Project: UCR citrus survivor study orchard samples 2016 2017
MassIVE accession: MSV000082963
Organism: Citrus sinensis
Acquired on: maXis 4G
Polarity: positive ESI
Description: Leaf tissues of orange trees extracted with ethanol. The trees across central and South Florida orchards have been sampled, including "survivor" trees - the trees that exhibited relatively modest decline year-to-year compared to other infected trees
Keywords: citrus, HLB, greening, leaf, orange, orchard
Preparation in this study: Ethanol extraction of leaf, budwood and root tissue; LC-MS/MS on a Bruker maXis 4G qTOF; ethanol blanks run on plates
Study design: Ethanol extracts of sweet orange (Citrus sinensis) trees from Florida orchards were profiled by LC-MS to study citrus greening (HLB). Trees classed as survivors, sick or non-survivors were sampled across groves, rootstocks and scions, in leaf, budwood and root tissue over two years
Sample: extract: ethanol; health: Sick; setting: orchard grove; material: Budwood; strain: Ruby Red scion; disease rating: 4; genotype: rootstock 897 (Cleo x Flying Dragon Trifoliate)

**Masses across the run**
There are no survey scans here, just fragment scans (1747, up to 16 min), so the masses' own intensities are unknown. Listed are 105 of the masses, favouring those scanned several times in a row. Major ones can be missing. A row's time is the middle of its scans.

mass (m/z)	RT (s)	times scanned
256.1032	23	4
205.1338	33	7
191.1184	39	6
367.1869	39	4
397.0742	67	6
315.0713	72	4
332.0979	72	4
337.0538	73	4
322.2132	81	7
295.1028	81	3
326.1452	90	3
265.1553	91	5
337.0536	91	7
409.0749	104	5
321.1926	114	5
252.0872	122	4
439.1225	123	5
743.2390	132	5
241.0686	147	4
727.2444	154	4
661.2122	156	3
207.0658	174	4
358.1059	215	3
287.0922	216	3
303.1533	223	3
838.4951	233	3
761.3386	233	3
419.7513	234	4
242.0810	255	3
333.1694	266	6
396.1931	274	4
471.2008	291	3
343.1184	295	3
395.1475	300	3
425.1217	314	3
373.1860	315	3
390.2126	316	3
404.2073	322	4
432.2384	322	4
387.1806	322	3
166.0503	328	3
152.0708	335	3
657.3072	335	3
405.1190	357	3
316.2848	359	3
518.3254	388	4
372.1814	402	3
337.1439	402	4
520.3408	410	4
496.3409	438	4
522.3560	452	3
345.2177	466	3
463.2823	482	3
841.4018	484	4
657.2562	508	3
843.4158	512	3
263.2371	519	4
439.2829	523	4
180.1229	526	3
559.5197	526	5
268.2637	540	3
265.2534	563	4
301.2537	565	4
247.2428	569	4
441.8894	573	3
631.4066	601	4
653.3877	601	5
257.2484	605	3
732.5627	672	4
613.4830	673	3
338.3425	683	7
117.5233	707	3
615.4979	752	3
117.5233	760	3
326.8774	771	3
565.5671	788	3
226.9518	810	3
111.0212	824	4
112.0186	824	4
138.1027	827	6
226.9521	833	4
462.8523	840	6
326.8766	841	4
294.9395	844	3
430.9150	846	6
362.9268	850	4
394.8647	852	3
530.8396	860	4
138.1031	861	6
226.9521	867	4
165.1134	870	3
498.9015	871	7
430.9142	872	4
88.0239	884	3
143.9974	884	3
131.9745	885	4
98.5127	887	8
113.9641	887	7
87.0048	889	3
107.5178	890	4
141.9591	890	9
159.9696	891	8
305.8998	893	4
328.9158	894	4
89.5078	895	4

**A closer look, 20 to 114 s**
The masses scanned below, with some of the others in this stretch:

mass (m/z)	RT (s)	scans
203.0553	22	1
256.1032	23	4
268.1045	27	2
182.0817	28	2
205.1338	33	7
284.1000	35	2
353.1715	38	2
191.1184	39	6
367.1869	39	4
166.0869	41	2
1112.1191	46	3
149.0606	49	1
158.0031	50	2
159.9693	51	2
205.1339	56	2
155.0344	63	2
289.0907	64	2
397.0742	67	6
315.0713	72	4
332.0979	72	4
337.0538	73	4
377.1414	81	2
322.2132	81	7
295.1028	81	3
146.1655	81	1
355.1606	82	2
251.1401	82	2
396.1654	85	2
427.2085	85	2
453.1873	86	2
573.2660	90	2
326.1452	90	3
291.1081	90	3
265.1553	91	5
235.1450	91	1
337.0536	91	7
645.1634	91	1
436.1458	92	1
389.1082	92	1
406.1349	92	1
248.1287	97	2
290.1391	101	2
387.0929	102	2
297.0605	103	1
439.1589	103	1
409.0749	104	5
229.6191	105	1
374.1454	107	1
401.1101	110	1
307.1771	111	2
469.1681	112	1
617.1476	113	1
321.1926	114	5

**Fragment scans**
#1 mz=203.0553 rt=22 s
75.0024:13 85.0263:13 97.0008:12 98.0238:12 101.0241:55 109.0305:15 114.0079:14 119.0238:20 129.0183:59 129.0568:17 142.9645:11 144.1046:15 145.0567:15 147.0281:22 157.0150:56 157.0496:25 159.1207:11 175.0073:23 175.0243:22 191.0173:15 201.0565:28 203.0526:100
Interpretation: Neutral losses: C2H4 to 175.0243, CH2O2 to 157.0496. Small ions: 101.0241 C4H5O3+, 98.0238 C4H4NO2+.

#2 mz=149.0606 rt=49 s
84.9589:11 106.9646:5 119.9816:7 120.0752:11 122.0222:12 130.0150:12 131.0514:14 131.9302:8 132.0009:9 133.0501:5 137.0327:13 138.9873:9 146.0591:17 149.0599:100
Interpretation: Tentative composition C9H9O2+. This scan alone may not settle the call.

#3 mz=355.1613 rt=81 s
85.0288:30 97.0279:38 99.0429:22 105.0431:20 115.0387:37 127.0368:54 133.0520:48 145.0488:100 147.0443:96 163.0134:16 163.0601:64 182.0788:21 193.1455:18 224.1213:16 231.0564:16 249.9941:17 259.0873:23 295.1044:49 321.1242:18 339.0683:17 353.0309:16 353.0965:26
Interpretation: C14H27O10+; most likely C14H26O10 as [M+H]+. No structure assigned.

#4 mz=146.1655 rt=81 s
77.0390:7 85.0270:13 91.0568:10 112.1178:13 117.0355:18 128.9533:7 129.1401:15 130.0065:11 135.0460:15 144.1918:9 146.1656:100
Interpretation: Tentative composition C7H20N3+.

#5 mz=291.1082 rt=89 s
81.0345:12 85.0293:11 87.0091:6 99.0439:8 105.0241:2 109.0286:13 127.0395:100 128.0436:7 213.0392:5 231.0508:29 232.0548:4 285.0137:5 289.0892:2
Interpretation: Ion formula C12H19O8+; adduct and structure open. Likely class: Organooxygen compounds.
Candidates for C12H20O9 [M+H-H2O]+, with the chance of each: CC(C)OC1OC(COC(=O)CC(=O)O)C(O)C(O)C1O (in silico): 0.18; other: 0.82
Assigned peaks: 231.0508: C9H11O7+ (loss of C3H8O); 213.0392: C9H9O6+; 127.0395: C6H7O3+; 109.0286: C6H5O2+; 99.0439: C5H7O2+; 85.0293: C4H5O2+; 81.0345: C5H5O+

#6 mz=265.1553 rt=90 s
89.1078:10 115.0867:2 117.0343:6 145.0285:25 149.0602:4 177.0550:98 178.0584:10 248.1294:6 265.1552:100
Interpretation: [M+H]+ of Feruloylputrescine (C14H20N2O3); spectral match. COc1cc(C=CC(=O)NCCCCN)ccc1O. Belongs to Cinnamic acids and derivatives.
Assigned peaks: 265.1552: C14H21N2O3+ (precursor); 248.1294: C14H18NO3+ (loss of NH3); 177.0550: C10H9O3+ feruloyl acylium; 149.0602: C9H9O2+ (*C=Cc1ccc(O)c(OC)c1); 145.0285: C9H5O2+; 117.0343: C8H5O+; 115.0867: C5H11N2O+ (*C(=O)NCCCCN); 89.1078: C4H13N2+ (*NCCCCN)

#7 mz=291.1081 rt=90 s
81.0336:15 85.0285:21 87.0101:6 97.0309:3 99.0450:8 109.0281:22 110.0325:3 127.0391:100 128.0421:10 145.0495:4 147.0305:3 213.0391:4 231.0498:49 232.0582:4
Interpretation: Ion formula C12H19O8+; adduct and structure open. Likely class: Organooxygen compounds.
Candidates for C12H20O9 [M+H-H2O]+, with the chance of each: CC(C)OC1OC(COC(=O)CC(=O)O)C(O)C(O)C1O (in silico): 0.18; other: 0.82
Assigned peaks: 231.0498: C9H11O7+ (loss of C3H8O); 213.0391: C9H9O6+; 145.0495: C6H9O4+; 127.0391: C6H7O3+; 109.0281: C6H5O2+; 99.0450: C5H7O2+; 85.0285: C4H5O2+; 81.0336: C5H5O+

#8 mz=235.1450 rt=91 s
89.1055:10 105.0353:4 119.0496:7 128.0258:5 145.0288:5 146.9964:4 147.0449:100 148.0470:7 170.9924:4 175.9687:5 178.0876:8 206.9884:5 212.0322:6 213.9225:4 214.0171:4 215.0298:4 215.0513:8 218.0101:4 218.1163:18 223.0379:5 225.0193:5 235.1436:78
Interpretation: Ion formula C13H19N2O2+; adduct and structure open. This scan alone may not settle the call.
Candidates for C13H18N2O2 [M+H]+, with the chance of each: Coumaroyl putrescin, NCCCCNC(=O)C=Cc1ccc(O)cc1: 0.13; N-(4-aminobutyl)-3-(3-hydroxyphenyl)prop-2-enamide, NCCCCNC(=O)C=Cc1cccc(O)c1: 0.04; other: 0.83
Assigned peaks: 235.1436: C13H19N2O2+ (precursor); 178.0876: C10H12NO2+ (loss of C3H7N); 147.0449: C9H7O2+ (loss of C4H12N2); 119.0496: C8H7O+

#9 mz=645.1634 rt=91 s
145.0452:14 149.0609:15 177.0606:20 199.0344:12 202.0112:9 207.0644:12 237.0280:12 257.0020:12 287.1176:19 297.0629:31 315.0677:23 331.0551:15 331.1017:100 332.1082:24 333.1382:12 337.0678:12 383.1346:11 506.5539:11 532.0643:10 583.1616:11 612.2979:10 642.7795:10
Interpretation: Tentative composition C25H34NaO18+. This scan alone may not settle the call.
Assigned peaks: 315.0677: C20H11O4+; 297.0629: C13H13O8+; 207.0644: C9H12NaO4+; 149.0609: C9H9O2+

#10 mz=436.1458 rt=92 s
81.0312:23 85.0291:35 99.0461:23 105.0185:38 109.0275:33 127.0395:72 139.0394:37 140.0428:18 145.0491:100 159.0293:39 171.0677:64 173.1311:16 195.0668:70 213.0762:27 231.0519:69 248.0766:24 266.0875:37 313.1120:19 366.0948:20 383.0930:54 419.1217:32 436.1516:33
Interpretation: Tentative composition C17H26NO12+.
Assigned peaks: 436.1516: C17H26NO12+ (precursor); 419.1217: C17H23O12+ (loss of NH3); 366.0948: C17H18O9+•; 266.0875: C9H16NO8+; 248.0766: C9H14NO7+; 231.0519: C9H11O7+; 213.0762: C10H13O5+; 195.0668: C10H11O4+; 171.0677: C11H9NO+•; 159.0293: C6H7O5+; 145.0491: C6H9O4+; 139.0394: C7H7O3+; 127.0395: C6H7O3+; 105.0185: C3H5O4+; 85.0291: C4H5O2+

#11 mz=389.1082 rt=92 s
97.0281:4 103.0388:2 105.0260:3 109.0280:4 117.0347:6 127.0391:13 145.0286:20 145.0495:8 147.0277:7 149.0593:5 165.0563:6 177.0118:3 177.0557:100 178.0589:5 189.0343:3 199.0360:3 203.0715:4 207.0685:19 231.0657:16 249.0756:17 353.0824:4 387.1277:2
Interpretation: Tentative composition C16H21O11+.
Assigned peaks: 249.0756: C13H13O5+; 231.0657: C13H11O4+; 203.0715: C12H11O3+; 177.0557: C10H9O3+; 149.0593: C9H9O2+; 145.0495: C6H9O4+; 145.0286: C9H5O2+; 127.0391: C6H7O3+; 117.0347: C8H5O+

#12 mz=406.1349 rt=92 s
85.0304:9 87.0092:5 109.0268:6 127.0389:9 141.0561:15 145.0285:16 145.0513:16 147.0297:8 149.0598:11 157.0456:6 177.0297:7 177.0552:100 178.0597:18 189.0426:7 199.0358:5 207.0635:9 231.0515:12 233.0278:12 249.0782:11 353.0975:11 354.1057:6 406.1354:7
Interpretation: Tentative composition C16H24NO11+. This scan alone may not settle the call.
Assigned peaks: 406.1354: C16H24NO11+ (precursor); 354.1057: C12H20NO11+ (loss of C4H4); 353.0975: C12H19NO11+•; 231.0515: C9H11O7+; 177.0552: C10H9O3+; 149.0598: C9H9O2+; 147.0297: C5H7O5+; 145.0285: C9H5O2+; 141.0561: C7H9O3+; 127.0389: C6H7O3+

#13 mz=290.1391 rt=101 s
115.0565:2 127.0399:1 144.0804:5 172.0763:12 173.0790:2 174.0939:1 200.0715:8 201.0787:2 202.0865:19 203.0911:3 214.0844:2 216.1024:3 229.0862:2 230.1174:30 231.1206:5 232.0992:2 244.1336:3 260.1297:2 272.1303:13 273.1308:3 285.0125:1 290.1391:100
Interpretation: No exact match. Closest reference: Dubinidine, COc1c2c(nc3ccccc13)OC(C(C)(O)CO)C2 ([M+H]+ 276.1230), shifted by +14.0157 (+CH2). Formula C16H19NO4, [M+H]+. The link is tentative.
Assigned peaks: 290.1391: C16H20NO4+ (precursor); 272.1303: C16H18NO3+ (loss of H2O); 244.1336: C15H18NO2+ (loss of CH2O2); 230.1174: C14H16NO2+ (loss of C2H4O2); 216.1024: C13H14NO2+ (loss of C3H6O2); 202.0865: C12H12NO2+ (loss of C4H8O2); 200.0715: C12H10NO2+ (loss of C4H10O2); 172.0763: C11H10NO+; 144.0804: C10H10N+

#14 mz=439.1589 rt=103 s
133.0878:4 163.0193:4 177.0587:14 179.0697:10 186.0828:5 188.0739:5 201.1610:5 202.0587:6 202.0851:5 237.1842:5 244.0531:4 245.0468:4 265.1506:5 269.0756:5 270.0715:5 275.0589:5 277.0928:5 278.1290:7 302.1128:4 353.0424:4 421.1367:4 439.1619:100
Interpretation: Tentative composition C19H28NaO10+. This ion alone may not settle the call.

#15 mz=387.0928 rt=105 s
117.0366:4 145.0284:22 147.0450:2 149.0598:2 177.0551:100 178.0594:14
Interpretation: [M+H]+ of C16H18O11; best candidate, uncertain: O-Feruloylgalactaric acid, COc1cc(C=CC(=O)OC(C(=O)O)C(O)C(O)C(O)C(=O)O)ccc1O.
Candidates for C16H18O11 [M+H]+, with the chance of each: O-Feruloylgalactaric acid, COc1cc(C=CC(=O)OC(C(=O)O)C(O)C(O)C(O)C(=O)O)ccc1O: 0.50; other: 0.50
Assigned peaks: 177.0551: C10H9O3+; 145.0284: C9H5O2+

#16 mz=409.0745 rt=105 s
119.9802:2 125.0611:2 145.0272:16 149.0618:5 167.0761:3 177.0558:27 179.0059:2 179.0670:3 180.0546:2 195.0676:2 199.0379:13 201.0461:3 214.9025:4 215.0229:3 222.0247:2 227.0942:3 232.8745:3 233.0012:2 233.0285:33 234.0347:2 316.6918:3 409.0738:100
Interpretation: Elutes with scan 15, and the two masses fit one molecule, C16H18O11, as [M+H]+ there and [M+Na]+ here. [M+Na]+ of C16H18O11, probably O-Feruloylgalactaric acid, COc1cc(C=CC(=O)OC(C(=O)O)C(O)C(O)C(O)C(=O)O)ccc1O. Likely class: Organooxygen compounds.
Candidates for C16H18O11 [M+Na]+, with the chance of each: O-Feruloylgalactaric acid, COc1cc(C=CC(=O)OC(C(=O)O)C(O)C(O)C(O)C(=O)O)ccc1O: 0.79; other: 0.21
Assigned peaks: 409.0738: C16H18NaO11+ (precursor); 233.0285: C6H10NaO8+; 199.0379: C10H8NaO3+; 177.0558: C10H9O3+ feruloyl acylium; 145.0272: C7H6NaO2+; 125.0611: C7H9O2+ (*c1ccc(O)c(OC)c1)

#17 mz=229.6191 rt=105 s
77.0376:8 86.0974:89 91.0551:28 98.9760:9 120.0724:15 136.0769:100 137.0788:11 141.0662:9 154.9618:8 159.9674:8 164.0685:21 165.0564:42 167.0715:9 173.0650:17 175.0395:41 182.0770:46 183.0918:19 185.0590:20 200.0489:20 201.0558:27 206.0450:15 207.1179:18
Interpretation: Unknown.

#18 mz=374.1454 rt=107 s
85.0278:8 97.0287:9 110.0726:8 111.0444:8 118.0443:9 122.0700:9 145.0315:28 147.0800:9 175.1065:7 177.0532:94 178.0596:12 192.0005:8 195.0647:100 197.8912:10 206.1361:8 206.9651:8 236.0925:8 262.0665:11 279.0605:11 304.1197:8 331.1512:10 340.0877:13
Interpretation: C16H24NO9+; most likely C16H20O9 as [M+NH4]+. No structure assigned.

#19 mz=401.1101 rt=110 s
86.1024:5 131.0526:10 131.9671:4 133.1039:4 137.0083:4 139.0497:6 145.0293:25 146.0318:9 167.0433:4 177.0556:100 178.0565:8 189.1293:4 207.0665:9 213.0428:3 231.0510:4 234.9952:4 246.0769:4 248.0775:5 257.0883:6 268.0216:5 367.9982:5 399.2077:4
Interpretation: Tentative composition C17H21O11+. This scan alone may not settle the call.
Assigned peaks: 231.0510: C9H11O7+; 207.0665: C11H11O4+; 177.0556: C10H9O3+; 145.0293: C9H5O2+; 137.0083: C3H5O6+

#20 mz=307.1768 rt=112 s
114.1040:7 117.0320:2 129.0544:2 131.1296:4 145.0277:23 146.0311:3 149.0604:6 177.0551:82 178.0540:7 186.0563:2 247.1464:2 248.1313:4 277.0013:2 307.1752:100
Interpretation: Formula C15H22N4O3, ion [M+H]+. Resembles Feruloyl agmatine (COc1cc(C=CC(=O)NCCCCN=C(N)N)ccc1O) but not peak for peak; possibly an isomer. Compound class: Cinnamic acids and derivatives.
Assigned peaks: 307.1752: C15H23N4O3+ (precursor); 247.1464: C14H19N2O2+ (loss of CH4N2O); 177.0551: C10H9O3+; 149.0604: C9H9O2+; 131.1296: C5H15N4+

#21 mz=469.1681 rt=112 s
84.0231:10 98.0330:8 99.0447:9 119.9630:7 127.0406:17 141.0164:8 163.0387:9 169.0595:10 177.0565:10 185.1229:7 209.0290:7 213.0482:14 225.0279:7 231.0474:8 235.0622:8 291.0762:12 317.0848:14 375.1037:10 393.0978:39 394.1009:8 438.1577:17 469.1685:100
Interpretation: Tentative composition C20H30NaO11+. This ion alone may not settle the call.

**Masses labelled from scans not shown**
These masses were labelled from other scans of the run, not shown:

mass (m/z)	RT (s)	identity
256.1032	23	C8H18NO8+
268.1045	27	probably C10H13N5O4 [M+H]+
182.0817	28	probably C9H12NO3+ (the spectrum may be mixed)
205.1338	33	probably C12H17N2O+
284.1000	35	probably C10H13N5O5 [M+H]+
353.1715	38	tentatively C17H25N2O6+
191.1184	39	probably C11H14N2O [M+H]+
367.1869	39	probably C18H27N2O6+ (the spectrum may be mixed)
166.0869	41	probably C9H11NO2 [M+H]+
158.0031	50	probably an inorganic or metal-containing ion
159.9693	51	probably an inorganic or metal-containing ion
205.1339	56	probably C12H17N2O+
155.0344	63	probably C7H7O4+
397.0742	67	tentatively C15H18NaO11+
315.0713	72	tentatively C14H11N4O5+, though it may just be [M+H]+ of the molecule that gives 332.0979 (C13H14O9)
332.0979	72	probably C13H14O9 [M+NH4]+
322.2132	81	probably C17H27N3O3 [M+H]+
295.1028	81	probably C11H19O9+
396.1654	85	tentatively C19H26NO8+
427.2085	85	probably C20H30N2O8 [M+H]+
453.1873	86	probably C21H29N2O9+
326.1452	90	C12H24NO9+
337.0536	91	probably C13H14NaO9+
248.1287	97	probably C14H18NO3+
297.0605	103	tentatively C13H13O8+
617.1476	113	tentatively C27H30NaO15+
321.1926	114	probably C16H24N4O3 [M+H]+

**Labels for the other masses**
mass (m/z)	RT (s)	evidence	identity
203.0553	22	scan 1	unlabelled
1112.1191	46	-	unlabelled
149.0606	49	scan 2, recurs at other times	tentatively C9H9O2+ (perhaps background, or a peak's tail)
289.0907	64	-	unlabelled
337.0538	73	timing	probably [M+Na]+ of the molecule that gives 332.0979 (C13H14O9)
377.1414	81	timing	probably [M+Na]+ of the molecule that gives 355.1606 (C14H26O10)
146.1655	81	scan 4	tentatively C7H20N3+
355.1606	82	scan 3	probably C14H26O10 [M+H]+
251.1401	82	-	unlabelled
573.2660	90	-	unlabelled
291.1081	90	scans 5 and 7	C12H19O8+
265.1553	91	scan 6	putatively Feruloylputrescine, C14H20N2O3 [M+H]+
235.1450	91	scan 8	probably C13H19N2O2+
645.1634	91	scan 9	tentatively C25H34NaO18+
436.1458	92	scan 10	tentatively C17H26NO12+
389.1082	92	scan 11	tentatively C16H21O11+
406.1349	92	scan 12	tentatively C16H24NO11+
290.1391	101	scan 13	probably C16H19NO4 [M+H]+
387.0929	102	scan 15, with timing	probably [M+H]+ of the molecule that gives 409.0749 (likely O-Feruloylgalactaric acid)
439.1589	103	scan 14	tentatively C19H28NaO10+
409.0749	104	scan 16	likely O-Feruloylgalactaric acid, C16H18O11 [M+Na]+
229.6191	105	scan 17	unlabelled
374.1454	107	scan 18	probably C16H20O9 [M+NH4]+
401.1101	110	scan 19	tentatively C17H21O11+
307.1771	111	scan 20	tentatively Feruloyl agmatine or an isomer, C15H22N4O3 [M+H]+
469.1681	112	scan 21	tentatively C20H30NaO11+

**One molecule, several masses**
- At 72 s, 2 masses probably come from one molecule, C13H14O9: 332.0979 [M+NH4]+ and 337.0538 [M+Na]+.
- At 82 s, 2 masses probably come from one molecule, C14H26O10: 355.1606 [M+H]+ and 377.1414 [M+Na]+.
- At 104 s, 2 masses probably come from one molecule, likely O-Feruloylgalactaric acid (C16H18O11): 409.0749 [M+Na]+ and 387.0929 [M+H]+.